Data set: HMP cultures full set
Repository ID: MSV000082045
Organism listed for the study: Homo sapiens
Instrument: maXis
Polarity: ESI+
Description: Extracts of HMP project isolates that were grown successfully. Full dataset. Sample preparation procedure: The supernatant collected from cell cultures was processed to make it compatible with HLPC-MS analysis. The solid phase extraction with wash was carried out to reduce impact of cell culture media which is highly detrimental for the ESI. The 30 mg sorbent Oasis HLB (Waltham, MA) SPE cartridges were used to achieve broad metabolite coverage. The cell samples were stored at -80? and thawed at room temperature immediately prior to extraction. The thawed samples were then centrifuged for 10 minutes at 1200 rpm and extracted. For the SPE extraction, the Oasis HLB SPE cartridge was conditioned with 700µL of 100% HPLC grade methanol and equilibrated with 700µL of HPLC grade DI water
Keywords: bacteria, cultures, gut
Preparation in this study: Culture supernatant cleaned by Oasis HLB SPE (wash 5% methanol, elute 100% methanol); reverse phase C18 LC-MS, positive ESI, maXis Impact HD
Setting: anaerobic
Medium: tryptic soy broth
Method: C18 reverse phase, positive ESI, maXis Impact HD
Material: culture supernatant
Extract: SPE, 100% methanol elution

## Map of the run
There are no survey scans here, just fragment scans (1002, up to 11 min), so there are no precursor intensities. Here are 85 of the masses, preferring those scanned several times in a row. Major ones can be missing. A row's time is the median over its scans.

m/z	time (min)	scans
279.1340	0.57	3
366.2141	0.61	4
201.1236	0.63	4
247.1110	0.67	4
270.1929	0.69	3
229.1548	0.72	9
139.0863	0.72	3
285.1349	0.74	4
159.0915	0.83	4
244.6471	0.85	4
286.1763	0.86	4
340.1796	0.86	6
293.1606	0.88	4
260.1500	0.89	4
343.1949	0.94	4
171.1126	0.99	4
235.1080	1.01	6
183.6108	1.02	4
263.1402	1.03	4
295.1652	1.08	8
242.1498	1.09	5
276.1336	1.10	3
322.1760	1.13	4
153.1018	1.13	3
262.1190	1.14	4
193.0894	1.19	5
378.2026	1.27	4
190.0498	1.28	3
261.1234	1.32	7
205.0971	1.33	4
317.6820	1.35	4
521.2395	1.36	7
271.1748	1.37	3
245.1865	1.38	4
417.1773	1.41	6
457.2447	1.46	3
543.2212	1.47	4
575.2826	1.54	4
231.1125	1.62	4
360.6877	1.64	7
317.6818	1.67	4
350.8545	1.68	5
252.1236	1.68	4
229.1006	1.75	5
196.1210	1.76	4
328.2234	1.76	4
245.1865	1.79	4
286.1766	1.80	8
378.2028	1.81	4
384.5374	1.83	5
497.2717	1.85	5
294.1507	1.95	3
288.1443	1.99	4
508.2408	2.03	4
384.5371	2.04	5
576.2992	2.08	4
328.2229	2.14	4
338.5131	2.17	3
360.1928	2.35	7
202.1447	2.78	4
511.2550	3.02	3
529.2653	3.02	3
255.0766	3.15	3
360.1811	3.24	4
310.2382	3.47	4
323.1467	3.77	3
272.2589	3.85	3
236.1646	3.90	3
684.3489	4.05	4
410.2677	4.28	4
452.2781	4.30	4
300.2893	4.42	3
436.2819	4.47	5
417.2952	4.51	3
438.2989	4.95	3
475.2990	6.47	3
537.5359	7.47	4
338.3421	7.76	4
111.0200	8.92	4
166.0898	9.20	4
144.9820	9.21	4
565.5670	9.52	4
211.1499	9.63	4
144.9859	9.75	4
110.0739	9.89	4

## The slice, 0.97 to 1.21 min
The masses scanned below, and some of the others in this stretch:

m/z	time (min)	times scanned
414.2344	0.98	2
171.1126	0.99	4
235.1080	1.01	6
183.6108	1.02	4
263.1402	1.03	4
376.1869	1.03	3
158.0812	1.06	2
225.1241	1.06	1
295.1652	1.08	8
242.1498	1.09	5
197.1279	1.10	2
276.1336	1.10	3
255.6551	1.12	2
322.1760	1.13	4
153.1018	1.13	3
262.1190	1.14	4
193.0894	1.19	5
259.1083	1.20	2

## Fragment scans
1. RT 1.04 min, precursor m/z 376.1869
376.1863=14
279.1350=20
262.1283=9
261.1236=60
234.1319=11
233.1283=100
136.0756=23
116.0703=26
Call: Assigned ions: 261.1236 C14H17N2O3+, 233.1283 C13H17N2O2+, 116.0703 C5H10NO2+. [M+H]+ of C19H25N3O5; probably Pro-Tyr-Pro, O=C(NC(Cc1ccc(O)cc1)C(=O)N1CCCC1C(=O)O)C1CCCN1 or a near isomer.

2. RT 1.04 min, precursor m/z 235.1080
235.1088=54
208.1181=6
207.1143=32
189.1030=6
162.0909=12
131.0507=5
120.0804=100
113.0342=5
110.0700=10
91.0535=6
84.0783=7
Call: Fragments: 162.0909 C10H12NO+, 120.0804 C8H10N+. [M+H]+ of C12H14N2O3; probably CYCLO(-PHE-SER), O=C1NC(Cc2ccccc2)C(=O)NC1CO or a near isomer. Likely class: Carboxylic acids and derivatives.

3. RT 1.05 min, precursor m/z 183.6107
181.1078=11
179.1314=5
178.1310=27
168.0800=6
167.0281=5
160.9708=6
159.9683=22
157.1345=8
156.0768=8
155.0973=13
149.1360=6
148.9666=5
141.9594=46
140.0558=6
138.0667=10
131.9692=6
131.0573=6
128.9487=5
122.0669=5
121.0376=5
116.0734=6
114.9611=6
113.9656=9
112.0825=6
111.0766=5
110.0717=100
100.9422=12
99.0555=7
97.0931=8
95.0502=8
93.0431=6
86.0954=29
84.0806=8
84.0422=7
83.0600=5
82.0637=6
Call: Formula: undetermined. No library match.

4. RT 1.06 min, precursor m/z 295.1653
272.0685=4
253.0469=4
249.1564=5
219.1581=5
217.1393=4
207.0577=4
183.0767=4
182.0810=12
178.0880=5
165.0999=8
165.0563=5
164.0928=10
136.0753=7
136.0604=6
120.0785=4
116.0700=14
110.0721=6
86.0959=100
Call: Fragments: 183.0767 C8H11N2O3+, 182.0810 C9H12NO3+, 136.0753 C8H10NO+, 136.0604 C4H10NO4+, 116.0700 C5H10NO2+, 86.0959 C5H12N+. [M+H]+ of C15H22N2O4; probably H-Leu-Tyr-OH, CC(C)CC(N)C(=O)NC(Cc1ccc(O)cc1)C(=O)O or a near isomer. Likely class: Carboxylic acids and derivatives.
Possible structures for C15H22N2O4 [M+H]+ (probability): H-Leu-Tyr-OH, CC(C)CC(N)C(=O)NC(Cc1ccc(O)cc1)C(=O)O, p=0.32; Ile-Tyr, CCC(C)C(N)C(=O)NC(Cc1ccc(O)cc1)C(=O)O, p=0.25; other, p=0.43

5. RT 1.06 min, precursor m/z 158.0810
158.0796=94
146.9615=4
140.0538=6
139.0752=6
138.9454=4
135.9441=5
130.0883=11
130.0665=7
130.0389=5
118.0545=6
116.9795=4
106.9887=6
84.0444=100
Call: Likely formula C7H11NO3 ([M+H]+, ion C7H12NO3+).
Possible structures for C7H11NO3 [M+H]+ (probability): ethyl (2R)-5-hydroxy-3,4-dihydro-2H-pyrrole-2-carboxylate, CCOC(=O)C1CCC(=O)N1, p=0.39; other, p=0.61

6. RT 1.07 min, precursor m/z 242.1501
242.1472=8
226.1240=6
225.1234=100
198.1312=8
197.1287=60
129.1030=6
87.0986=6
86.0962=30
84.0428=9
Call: Precursor loses NH3 to 225.1234, CH3NO to 197.1287. Assigned ions: 225.1234 C11H17N2O3+, 197.1287 C10H17N2O2+, 129.1030 C6H13N2O+, 86.0962 C5H12N+. [M+H]+ of C11H19N3O3; a weak lead is CC(C)CC1NC(=O)C(CCC(N)=O)NC1=O or something close to it. Likely class: Carboxylic acids and derivatives.

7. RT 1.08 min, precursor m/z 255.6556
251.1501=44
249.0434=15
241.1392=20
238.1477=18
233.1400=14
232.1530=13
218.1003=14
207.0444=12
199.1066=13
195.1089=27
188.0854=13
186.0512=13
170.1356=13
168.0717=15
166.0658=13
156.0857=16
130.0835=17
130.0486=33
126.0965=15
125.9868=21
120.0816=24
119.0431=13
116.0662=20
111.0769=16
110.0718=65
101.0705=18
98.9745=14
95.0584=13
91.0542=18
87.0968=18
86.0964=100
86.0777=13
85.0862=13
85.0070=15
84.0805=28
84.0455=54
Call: Formula: undetermined. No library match.

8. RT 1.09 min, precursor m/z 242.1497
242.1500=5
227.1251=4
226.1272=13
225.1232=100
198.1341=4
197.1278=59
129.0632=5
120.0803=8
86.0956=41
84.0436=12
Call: Precursor loses NH3 to 225.1232, CH3NO to 197.1278. Assigned product ions: 225.1232 C11H17N2O3+, 197.1278 C10H17N2O2+, 86.0956 C5H12N+, 84.0436 C4H6NO+. [M+H]+ of C11H19N3O3; a weak lead is CC(C)CC1NC(=O)C(CCC(N)=O)NC1=O or something close to it. Likely class: Carboxylic acids and derivatives.

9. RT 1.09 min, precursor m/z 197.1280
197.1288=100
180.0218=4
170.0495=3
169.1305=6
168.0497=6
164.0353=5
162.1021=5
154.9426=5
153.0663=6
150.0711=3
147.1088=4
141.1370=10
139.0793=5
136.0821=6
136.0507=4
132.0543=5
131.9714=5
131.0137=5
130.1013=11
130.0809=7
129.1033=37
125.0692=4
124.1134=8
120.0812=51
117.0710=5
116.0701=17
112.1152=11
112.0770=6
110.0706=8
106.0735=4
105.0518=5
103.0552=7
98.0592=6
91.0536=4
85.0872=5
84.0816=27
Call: Ion formula C10H17N2O2+; adduct and structure open. This scan alone may not settle the call.

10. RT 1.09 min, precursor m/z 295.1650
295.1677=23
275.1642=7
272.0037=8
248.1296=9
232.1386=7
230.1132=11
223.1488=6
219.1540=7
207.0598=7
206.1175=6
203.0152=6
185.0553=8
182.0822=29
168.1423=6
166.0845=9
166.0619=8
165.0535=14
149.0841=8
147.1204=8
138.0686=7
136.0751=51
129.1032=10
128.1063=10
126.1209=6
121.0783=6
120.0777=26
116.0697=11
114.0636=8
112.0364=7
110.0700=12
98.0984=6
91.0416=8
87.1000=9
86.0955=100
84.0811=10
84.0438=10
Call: Fragment formulas: 165.0535 C9H9O3+, 136.0751 C8H10NO+, 116.0697 C5H10NO2+, 86.0955 C5H12N+. [M+H]+ of C15H22N2O4; probably H-Leu-Tyr-OH, CC(C)CC(N)C(=O)NC(Cc1ccc(O)cc1)C(=O)O or a near isomer. Likely class: Carboxylic acids and derivatives.
Possible structures for C15H22N2O4 [M+H]+ (probability): H-Leu-Tyr-OH, CC(C)CC(N)C(=O)NC(Cc1ccc(O)cc1)C(=O)O, p=0.07; Ile-Tyr, CCC(C)C(N)C(=O)NC(Cc1ccc(O)cc1)C(=O)O, p=0.04; other, p=0.89

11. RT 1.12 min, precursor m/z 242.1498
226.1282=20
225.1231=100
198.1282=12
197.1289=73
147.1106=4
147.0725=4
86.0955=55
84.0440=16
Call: Precursor loses NH3 to 225.1231, CH3NO to 197.1289. Fragment formulas: 225.1231 C11H17N2O3+, 197.1289 C10H17N2O2+. [M+H]+ of C11H19N3O3; a weak lead is CC(C)CC1NC(=O)C(CCC(N)=O)NC1=O or something close to it. Likely class: Carboxylic acids and derivatives.

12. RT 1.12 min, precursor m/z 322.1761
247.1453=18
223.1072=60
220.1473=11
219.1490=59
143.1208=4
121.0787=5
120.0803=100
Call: [M+H]+ of C16H23N3O4; probably Val-Phe-Gly, CC(C)C(N)C(=O)NC(Cc1ccccc1)C(=O)NCC(=O)O or a near isomer. Likely class: Polypeptides.

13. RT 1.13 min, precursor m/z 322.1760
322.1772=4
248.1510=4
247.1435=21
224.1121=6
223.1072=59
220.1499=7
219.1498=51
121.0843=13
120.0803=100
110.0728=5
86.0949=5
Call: Precursor loses C2H5NO2 to 247.1435. Assigned product ions: 223.1072 C11H15N2O3+, 219.1498 C13H19N2O+, 120.0803 C8H10N+. [M+H]+ of C16H23N3O4; probably Val-Phe-Gly, CC(C)C(N)C(=O)NC(Cc1ccccc1)C(=O)NCC(=O)O or a near isomer. Likely class: Polypeptides.

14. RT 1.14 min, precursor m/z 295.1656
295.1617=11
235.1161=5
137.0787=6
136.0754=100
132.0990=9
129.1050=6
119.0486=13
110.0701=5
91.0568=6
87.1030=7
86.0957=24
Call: Fragments: 136.0754 C8H10NO+, 119.0486 C8H7O+, 86.0957 C5H12N+. [M+H]+ of C15H22N2O4; a weak lead is H-Tyr-Ile-OH, CCC(C)C(NC(=O)C(N)Cc1ccc(O)cc1)C(=O)O or something close to it. Likely class: Carboxylic acids and derivatives.
Possible structures for C15H22N2O4 [M+H]+ (probability): H-Tyr-Ile-OH, CCC(C)C(NC(=O)C(N)Cc1ccc(O)cc1)C(=O)O, p=0.14; H-Tyr-Leu-OH, CC(C)CC(NC(=O)C(N)Cc1ccc(O)cc1)C(=O)O, p=0.05; CCCCC(NC(=O)C(N)Cc1ccc(O)cc1)C(=O)O, p=0.03; other, p=0.78

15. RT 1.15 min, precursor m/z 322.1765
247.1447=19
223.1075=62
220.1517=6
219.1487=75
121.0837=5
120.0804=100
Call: Precursor loses C2H5NO2 to 247.1447. Fragments: 223.1075 C11H15N2O3+, 219.1487 C13H19N2O+, 120.0804 C8H10N+. [M+H]+ of C16H23N3O4; probably Val-Phe-Gly, CC(C)C(N)C(=O)NC(Cc1ccccc1)C(=O)NCC(=O)O or a near isomer. Likely class: Polypeptides.

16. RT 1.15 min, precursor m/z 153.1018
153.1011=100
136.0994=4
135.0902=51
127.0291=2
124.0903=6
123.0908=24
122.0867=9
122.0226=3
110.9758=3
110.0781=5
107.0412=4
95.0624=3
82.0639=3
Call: Precursor loses H2O to 135.0902, CH2O to 123.0908. Likely formula C8H12N2O ([M+H]+, ion C8H13N2O+). Likely class: Diazines. This scan alone may not settle the call.
Possible structures for C8H12N2O [M+H]+ (probability): 2-(3,6-dimethylpyrazin-2-yl)ethanol, Cc1cnc(C)c(CCO)n1, p=0.18; Cc1cnc(CCO)c(C)n1 (in silico), p=0.05; 2-(5,6-dimethylpyrazin-2-yl)ethanol, Cc1ncc(CCO)nc1C, p=0.03; other, p=0.74

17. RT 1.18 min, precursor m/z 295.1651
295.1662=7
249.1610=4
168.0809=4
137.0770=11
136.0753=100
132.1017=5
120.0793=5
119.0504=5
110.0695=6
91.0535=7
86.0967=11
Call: Fragments: 136.0753 C8H10NO+, 86.0967 C5H12N+. Likely formula C15H22N2O4 ([M+H]+, ion C15H23N2O4+). Likely class: Carboxylic acids and derivatives.
Possible structures for C15H22N2O4 [M+H]+ (probability): H-Tyr-Ile-OH, CCC(C)C(NC(=O)C(N)Cc1ccc(O)cc1)C(=O)O, p=0.23; H-Tyr-Leu-OH, CC(C)CC(NC(=O)C(N)Cc1ccc(O)cc1)C(=O)O, p=0.12; other, p=0.65

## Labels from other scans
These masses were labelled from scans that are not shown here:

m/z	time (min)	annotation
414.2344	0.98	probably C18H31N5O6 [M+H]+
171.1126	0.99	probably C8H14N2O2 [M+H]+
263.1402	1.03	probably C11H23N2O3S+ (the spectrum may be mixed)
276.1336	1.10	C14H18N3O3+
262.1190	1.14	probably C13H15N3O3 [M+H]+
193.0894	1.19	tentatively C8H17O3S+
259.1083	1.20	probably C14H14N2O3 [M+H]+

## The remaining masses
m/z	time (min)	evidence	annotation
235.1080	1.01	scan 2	likely CYCLO(-PHE-SER) or an isomer, C12H14N2O3 [M+H]+
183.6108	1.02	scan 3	not assigned
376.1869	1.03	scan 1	likely Pro-Tyr-Pro or an isomer, C19H25N3O5 [M+H]+
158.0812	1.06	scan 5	probably C7H11NO3 [M+H]+
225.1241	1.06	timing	probably [M+H-NH3]+ of the molecule that gives 242.1498 (tentatively CC(C)CC1NC(=O)C(CCC(N)=O)NC1=O or an isomer)
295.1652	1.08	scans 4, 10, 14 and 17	likely H-Leu-Tyr-OH or an isomer, C15H22N2O4 [M+H]+
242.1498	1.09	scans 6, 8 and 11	tentatively CC(C)CC1NC(=O)C(CCC(N)=O)NC1=O or an isomer, C11H19N3O3 [M+H]+
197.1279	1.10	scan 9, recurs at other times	probably C10H17N2O2+ (perhaps background, or a peak's tail)
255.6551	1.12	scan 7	not assigned
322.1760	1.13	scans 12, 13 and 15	likely Val-Phe-Gly or an isomer, C16H23N3O4 [M+H]+
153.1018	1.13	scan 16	probably C8H12N2O [M+H]+

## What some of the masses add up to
- At 1.09 min, 2 masses probably come from one molecule, tentatively CC(C)CC1NC(=O)C(CCC(N)=O)NC1=O or an isomer (C11H19N3O3): 242.1498 [M+H]+ and 225.1241 [M+H-NH3]+.